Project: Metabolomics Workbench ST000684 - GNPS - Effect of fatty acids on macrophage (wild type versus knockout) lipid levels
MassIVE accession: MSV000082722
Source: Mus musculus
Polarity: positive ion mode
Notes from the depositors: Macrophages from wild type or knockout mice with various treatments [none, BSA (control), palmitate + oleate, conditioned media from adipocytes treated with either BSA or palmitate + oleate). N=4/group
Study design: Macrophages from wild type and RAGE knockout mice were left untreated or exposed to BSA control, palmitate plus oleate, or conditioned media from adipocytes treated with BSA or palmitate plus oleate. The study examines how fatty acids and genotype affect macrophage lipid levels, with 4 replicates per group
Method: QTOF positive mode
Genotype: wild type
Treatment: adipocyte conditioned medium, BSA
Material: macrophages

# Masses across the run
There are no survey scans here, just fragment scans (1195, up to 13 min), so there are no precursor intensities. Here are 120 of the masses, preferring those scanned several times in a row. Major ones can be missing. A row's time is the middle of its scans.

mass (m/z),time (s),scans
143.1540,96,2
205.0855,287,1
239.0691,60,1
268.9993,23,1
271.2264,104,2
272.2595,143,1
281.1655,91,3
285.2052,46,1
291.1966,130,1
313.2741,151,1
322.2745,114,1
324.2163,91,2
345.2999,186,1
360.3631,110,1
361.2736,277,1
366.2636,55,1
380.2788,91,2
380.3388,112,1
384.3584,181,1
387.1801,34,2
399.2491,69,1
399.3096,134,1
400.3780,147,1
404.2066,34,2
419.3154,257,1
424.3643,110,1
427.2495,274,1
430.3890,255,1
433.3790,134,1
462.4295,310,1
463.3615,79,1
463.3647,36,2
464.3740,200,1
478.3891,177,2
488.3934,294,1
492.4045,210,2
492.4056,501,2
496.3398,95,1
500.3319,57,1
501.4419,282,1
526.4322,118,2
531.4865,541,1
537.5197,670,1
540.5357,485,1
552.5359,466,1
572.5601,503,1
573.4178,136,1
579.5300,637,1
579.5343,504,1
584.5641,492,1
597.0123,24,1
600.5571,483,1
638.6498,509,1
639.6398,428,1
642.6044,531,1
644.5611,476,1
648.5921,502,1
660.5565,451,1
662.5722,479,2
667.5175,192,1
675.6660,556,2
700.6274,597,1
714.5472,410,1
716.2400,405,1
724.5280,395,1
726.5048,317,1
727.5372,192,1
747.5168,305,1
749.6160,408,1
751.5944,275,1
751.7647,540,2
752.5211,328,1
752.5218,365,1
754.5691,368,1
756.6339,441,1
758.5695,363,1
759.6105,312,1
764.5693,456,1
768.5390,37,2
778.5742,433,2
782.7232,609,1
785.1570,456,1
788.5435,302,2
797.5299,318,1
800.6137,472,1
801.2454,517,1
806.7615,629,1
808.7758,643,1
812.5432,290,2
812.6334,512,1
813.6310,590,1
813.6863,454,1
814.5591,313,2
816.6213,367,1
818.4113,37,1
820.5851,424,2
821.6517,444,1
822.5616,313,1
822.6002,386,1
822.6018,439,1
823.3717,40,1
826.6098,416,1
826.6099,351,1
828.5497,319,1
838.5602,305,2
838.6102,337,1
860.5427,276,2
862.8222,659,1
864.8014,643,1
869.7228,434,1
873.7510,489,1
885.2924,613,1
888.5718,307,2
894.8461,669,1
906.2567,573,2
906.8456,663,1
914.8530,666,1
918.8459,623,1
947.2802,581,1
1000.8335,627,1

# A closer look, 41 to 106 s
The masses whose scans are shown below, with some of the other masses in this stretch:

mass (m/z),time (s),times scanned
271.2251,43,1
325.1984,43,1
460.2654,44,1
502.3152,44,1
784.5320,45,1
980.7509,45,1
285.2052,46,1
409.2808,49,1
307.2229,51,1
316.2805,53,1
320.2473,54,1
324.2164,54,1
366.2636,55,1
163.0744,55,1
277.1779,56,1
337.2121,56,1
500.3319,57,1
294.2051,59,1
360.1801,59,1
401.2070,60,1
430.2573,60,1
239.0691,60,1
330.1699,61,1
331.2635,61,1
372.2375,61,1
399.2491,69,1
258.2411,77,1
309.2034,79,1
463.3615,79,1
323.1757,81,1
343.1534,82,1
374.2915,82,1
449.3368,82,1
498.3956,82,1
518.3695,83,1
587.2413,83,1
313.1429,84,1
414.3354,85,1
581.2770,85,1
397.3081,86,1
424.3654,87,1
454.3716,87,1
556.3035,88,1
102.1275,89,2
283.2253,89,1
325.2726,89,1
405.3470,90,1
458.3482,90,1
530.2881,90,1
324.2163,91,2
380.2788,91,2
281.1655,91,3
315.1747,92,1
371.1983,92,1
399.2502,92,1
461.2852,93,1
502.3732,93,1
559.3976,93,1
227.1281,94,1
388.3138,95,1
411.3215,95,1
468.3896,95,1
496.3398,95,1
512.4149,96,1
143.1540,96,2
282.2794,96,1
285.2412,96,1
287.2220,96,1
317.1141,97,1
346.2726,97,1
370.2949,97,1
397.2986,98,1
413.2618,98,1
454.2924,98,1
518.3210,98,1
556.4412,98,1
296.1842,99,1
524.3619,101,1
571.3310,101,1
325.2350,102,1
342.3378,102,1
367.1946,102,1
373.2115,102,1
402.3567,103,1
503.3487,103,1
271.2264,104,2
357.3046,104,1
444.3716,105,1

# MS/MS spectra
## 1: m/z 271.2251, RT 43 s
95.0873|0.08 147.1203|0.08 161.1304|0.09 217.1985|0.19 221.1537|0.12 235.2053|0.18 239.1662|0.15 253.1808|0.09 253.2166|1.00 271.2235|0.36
C16H31O3+; most likely C16H30O3 as [M+H]+. No structure assigned. A better scan would help confirm this. (p = 0.87).
Peaks:
235.2053: C16H27O+ (loss of 2 H2O)
253.2166: C16H29O2+ (loss of H2O)
271.2235: C16H31O3+ precursor
Candidates for C16H30O3 [M+H]+, with the chance of each:
8-Oxohexadecanoic acid, CCCCCCCCC(=O)CCCCCCC(=O)O 0.08
4-keto palmitic acid, CCCCCCCCCCCCC(=O)CCC(=O)O 0.05
9-Oxohexadecanoic acid, CCCCCCCC(=O)CCCCCCCC(=O)O 0.03
none of these 0.84

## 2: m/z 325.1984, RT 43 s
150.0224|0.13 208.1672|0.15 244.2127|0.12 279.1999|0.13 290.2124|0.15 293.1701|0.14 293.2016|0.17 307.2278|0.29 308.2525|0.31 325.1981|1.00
No confident formula. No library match.

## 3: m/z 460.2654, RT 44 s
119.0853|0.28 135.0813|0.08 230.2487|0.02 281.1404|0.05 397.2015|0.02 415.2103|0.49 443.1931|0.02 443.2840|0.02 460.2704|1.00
By mass alone: 119.0853 C9H11+. No confident formula. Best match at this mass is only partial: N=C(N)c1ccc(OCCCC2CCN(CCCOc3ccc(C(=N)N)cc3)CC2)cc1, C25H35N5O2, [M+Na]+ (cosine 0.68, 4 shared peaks).

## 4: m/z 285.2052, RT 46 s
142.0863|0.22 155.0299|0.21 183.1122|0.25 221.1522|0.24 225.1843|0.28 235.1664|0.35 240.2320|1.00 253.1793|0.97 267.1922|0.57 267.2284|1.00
Losses from the precursor: CH4O to 253.1793, C2H4O2 to 225.1843. No confident formula. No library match.

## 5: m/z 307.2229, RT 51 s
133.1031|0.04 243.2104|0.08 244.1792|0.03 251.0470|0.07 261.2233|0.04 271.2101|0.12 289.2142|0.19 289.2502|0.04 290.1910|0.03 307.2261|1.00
No confident formula. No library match.

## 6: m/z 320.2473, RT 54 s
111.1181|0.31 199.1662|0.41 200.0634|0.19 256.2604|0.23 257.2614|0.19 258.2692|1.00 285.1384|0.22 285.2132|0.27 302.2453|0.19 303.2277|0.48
No confident formula. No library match.

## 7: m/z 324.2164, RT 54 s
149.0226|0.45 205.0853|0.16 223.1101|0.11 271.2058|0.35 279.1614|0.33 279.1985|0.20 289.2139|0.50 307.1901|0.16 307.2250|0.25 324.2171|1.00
C18H30NO4+; most likely C18H26O4 as [M+NH4]+. No structure assigned.

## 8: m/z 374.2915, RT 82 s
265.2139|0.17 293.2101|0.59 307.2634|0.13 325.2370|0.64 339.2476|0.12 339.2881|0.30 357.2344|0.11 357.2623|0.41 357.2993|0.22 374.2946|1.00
Tentative formulas, best first: C20H40NO5+ 0.84. Assuming C20H40NO5+: assigned product ions: 357.2623 C20H37O5+, 325.2370 C19H33O4+, 293.2101 C18H29O3+. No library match.

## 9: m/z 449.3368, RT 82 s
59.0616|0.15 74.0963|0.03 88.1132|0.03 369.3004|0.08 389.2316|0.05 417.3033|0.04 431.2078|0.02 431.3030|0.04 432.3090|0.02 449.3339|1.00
Losses from the precursor: NH3 to 432.3090. By mass alone: 74.0963 C4H12N+. No confident formula. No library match.

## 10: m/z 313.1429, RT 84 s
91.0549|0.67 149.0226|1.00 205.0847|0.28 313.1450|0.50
Likely Benzyl butyl phthalate, CCCCOC(=O)c1ccccc1C(=O)OCc1ccccc1 or a close isomer (C19H20O4, [M+H]+). (p = 0.81). Likely class: Benzene and substituted derivatives.
Peaks:
91.0549: C7H7+
149.0226: C8H5O3+
205.0847: C12H13O3+
313.1450: C19H21O4+ precursor
Candidates for C19H20O4 [M+H]+, with the chance of each:
Benzyl butyl phthalate, CCCCOC(=O)c1ccccc1C(=O)OCc1ccccc1 0.45
none of these 0.55

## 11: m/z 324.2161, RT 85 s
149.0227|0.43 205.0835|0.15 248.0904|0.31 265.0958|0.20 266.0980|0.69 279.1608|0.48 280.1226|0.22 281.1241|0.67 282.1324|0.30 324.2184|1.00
Reads as calcium adduct ion (CaC12H34N3O4+). (p = 0.51)

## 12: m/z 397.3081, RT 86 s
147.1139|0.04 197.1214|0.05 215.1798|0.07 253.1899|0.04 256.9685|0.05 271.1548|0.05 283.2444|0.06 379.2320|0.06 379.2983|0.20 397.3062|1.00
Losses from the precursor: H2O to 379.2983. No confident formula. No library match.

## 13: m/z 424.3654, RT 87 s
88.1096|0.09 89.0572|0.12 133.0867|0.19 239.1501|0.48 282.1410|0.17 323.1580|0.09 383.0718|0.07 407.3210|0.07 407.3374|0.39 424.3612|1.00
Best ion formula, uncertain: C22H50NO6+.

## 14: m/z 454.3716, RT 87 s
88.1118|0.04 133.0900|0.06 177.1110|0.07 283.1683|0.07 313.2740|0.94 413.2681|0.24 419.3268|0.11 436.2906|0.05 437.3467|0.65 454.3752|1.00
Best ion formula, uncertain: C23H52NO7+.

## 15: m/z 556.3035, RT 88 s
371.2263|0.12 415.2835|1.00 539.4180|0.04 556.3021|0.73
Best ion formula, uncertain: C28H47NO8P+. (p = 0.75). Likely class: Glycerophospholipids.
Peaks:
415.2835: C26H39O4+
556.3021: C28H47NO8P+ precursor

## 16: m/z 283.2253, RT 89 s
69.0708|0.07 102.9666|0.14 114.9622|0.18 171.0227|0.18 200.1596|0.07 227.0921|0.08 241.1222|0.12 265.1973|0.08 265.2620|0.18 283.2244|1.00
No confident formula. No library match.

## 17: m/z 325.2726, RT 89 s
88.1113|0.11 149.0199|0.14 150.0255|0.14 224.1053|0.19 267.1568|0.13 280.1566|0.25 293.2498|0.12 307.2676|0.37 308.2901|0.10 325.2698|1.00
By mass alone: 88.1113 C5H14N+. No confident formula. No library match.

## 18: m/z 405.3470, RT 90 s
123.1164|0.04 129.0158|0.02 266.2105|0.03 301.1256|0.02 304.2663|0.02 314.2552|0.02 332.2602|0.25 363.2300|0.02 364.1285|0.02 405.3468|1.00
Best ion formula, uncertain: C25H45N2O2+. A better scan would help confirm this.

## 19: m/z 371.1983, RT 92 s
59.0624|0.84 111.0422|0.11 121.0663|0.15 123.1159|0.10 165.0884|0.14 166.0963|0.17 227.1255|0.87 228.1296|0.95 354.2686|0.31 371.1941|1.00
By mass alone: 123.1159 C9H15+. No confident formula. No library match.

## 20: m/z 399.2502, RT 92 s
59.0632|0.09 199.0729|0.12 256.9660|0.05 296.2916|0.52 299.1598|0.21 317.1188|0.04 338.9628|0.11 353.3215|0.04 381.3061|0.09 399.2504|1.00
Best ion formula, uncertain: C18H40O7P+. A better scan would help confirm this.

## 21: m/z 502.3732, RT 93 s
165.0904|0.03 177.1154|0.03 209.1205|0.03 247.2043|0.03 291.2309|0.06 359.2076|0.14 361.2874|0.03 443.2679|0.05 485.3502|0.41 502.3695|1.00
No confident formula. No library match.

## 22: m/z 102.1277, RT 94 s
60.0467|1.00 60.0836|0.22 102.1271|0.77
Best ion formula, uncertain: C6H16N+.

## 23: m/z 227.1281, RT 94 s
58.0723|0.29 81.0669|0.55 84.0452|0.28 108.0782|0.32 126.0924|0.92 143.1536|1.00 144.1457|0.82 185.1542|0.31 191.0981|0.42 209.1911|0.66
No confident formula. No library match.

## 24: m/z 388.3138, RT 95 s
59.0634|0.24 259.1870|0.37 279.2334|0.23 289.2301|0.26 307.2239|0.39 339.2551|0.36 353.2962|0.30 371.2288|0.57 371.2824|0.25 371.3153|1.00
No confident formula. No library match.

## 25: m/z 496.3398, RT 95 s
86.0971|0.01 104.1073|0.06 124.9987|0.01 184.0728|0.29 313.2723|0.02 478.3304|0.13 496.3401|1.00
LPC 16:0, C24H50NO7P, [M+H]+; lysophosphatidylcholine by its class-specific fragments.
Peaks:
86.0971: C5H12N+
104.1073: C5H14NO+
124.9987: C2H6O4P+
184.0728: C5H15NO4P+
313.2723: C19H37O3+
478.3304: C24H49NO6P+ (loss of H2O)
496.3401: C24H51NO7P+ precursor

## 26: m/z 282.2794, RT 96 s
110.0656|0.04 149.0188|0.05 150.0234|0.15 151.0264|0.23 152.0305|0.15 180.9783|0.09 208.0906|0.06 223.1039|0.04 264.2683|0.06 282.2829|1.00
Losses from the precursor: H2O to 264.2683. No confident formula. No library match.

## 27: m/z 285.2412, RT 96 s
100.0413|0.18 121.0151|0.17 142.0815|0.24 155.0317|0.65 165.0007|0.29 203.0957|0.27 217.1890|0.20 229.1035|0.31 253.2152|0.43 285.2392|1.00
Best ion formula, uncertain: C17H33O3+. A better scan would help confirm this.

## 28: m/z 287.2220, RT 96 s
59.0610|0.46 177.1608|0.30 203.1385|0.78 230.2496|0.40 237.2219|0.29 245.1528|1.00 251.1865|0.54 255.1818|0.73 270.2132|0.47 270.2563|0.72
Best ion formula, uncertain: C16H31O4+. A better scan would help confirm this.

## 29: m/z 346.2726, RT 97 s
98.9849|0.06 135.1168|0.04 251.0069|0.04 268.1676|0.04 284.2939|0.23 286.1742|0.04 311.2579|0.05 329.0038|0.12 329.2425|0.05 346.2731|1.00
Best ion formula, uncertain: C22H36NO2+. A better scan would help confirm this.

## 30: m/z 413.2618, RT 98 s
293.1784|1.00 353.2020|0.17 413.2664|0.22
Tentative formulas, best first: C25H37N2OS+ 0.14. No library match.

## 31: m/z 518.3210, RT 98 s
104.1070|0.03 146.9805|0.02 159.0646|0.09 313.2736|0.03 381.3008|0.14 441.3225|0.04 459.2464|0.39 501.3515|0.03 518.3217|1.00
Appears at about the same time as scan 25, and the two masses fit one molecule, C24H50NO7P, as [M+H]+ there and [M+Na]+ here. Likely the lipid LPC 16:0 (C24H50NO7P, [M+Na]+). (p = 0.77).
Peaks:
104.1070: C5H14NO+
159.0646: C7H11O4+
313.2736: C19H37O3+
381.3008: C23H41O4+
459.2464: C21H41NaO7P+ (loss of C3H9N)
518.3217: C24H50NNaO7P+ precursor

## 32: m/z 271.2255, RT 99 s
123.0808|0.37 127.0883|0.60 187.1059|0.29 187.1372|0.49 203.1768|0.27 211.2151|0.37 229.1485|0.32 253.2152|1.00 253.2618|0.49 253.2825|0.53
Losses from the precursor: H2O to 253.2152. No confident formula. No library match.

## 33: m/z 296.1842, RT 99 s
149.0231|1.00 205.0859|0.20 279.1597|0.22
Likely Dibutyl phthalate, CCCCOC(=O)c1ccccc1C(=O)OCCCC or a close isomer (C16H22O4, [M+NH4]+). (p = 0.90).
Peaks:
149.0231: C8H5O3+
279.1597: C16H23O4+ (loss of NH3)
Candidates for C16H22O4 [M+NH4]+, with the chance of each:
Dibutyl phthalate, CCCCOC(=O)c1ccccc1C(=O)OCCCC 0.45
Diisobutyl phthalate, CC(C)COC(=O)c1ccccc1C(=O)OCC(C)C 0.03
none of these 0.52

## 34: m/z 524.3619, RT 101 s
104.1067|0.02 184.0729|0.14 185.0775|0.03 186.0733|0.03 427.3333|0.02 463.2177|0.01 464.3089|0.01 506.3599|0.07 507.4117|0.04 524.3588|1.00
Composition C26H53NO7P+; not identified further. (p = 0.90) Likely class: Glycerophospholipids. The selected precursor is its M+2 isotope peak.

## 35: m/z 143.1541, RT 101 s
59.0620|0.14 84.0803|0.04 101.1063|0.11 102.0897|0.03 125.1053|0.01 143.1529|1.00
C8H19N2+; most likely C8H18N2 as [M+H]+. No structure assigned.

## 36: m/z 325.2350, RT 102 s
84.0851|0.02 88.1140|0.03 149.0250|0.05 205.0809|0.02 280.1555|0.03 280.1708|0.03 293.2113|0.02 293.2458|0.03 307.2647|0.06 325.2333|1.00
Best ion formula, uncertain: C17H34NaO4+. This ion alone may not settle the call.

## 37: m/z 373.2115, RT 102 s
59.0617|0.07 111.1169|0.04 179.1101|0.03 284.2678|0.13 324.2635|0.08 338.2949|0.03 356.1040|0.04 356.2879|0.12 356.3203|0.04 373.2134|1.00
By mass alone: 111.1169 C8H15+. No confident formula. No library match.

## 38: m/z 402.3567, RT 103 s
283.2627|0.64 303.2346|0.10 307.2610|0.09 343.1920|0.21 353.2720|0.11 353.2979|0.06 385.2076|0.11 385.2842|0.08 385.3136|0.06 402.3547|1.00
Best ion formula, uncertain: C23H48NO4+. A better scan would help confirm this. (p = 0.69).
Peaks:
283.2627: C18H35O2+
307.2610: C20H35O2+
402.3547: C23H48NO4+ precursor

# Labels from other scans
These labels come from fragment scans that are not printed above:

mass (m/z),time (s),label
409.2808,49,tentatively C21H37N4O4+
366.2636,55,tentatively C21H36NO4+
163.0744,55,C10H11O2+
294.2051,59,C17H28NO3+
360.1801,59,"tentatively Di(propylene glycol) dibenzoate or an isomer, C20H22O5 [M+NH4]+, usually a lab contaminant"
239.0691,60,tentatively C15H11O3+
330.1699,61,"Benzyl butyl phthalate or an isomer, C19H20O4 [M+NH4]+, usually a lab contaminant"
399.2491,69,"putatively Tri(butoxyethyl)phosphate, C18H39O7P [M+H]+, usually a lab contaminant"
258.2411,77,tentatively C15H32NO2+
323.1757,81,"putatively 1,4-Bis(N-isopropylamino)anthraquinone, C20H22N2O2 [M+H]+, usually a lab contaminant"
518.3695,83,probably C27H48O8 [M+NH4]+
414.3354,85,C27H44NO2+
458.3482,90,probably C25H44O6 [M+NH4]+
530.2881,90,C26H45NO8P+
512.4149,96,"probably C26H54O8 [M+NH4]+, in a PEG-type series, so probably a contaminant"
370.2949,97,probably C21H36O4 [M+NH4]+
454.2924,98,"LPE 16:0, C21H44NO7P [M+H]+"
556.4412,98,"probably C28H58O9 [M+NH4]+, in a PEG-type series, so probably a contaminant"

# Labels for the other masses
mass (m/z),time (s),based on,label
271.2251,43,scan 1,probably C16H30O3 [M+H]+
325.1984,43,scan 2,unassigned
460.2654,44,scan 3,unassigned
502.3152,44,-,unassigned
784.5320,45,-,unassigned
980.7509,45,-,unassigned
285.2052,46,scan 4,unassigned
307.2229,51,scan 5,unassigned
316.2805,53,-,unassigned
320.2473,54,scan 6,unassigned
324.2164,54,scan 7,probably C18H26O4 [M+NH4]+
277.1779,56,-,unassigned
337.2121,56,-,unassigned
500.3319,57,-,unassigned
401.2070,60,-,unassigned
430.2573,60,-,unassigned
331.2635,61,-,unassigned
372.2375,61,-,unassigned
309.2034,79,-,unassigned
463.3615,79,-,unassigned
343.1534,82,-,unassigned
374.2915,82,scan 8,unassigned
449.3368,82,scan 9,unassigned
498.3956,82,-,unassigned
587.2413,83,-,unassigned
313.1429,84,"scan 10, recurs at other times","likely Benzyl butyl phthalate or an isomer, C19H20O4 [M+H]+, usually a lab contaminant (perhaps background, or a peak's tail)"
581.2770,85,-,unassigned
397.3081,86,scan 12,unassigned
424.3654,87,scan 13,"tentatively C22H50NO6+, in a PEG-type series, so probably a contaminant"
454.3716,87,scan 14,tentatively C23H52NO7+
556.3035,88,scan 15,tentatively C28H47NO8P+
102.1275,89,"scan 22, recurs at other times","tentatively C6H16N+ (perhaps background, or a peak's tail)"
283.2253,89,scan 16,unassigned
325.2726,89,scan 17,unassigned
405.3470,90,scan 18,tentatively C25H45N2O2+
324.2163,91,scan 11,probably a calcium adduct ion
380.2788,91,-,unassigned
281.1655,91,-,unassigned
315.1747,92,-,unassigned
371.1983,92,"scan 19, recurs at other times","unassigned (perhaps background, or a peak's tail)"
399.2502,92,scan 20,tentatively C18H40O7P+
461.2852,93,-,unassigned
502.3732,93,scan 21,unassigned
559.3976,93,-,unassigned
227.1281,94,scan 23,unassigned
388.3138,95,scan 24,unassigned
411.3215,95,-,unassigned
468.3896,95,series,"likely a PEG-type polymer or detergent, one of a series 44.026 Da apart in neutral mass"
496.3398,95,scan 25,"LPC 16:0, C24H50NO7P [M+H]+"
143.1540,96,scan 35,probably C8H18N2 [M+H]+
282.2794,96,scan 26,unassigned
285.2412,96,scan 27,tentatively C17H33O3+
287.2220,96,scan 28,tentatively C16H31O4+
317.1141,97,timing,"probably [M+K]+ of the molecule that gives 296.1842 (likely Dibutyl phthalate or an isomer), usually a lab contaminant"
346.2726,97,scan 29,tentatively C22H36NO2+
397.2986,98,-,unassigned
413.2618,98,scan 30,unassigned
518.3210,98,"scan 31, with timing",probably [M+Na]+ of the molecule that gives 496.3398 (LPC 16:0)
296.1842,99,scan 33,"likely Dibutyl phthalate or an isomer, C16H22O4 [M+NH4]+, usually a lab contaminant"
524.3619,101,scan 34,perhaps an isotope peak of C26H53NO7P+
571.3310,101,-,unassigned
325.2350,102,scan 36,tentatively C17H34NaO4+
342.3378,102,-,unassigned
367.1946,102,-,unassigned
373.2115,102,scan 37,unassigned
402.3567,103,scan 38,tentatively C23H48NO4+
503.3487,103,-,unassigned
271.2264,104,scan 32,unassigned
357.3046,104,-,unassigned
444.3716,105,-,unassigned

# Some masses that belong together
- At 95 s, 2 masses probably come from one molecule, LPC 16:0 (C24H50NO7P): 496.3398 [M+H]+ and 518.3210 [M+Na]+.
- At 99 s, 2 masses probably come from one molecule, likely Dibutyl phthalate or an isomer (C16H22O4), usually a lab contaminant: 296.1842 [M+NH4]+ and 317.1141 [M+K]+.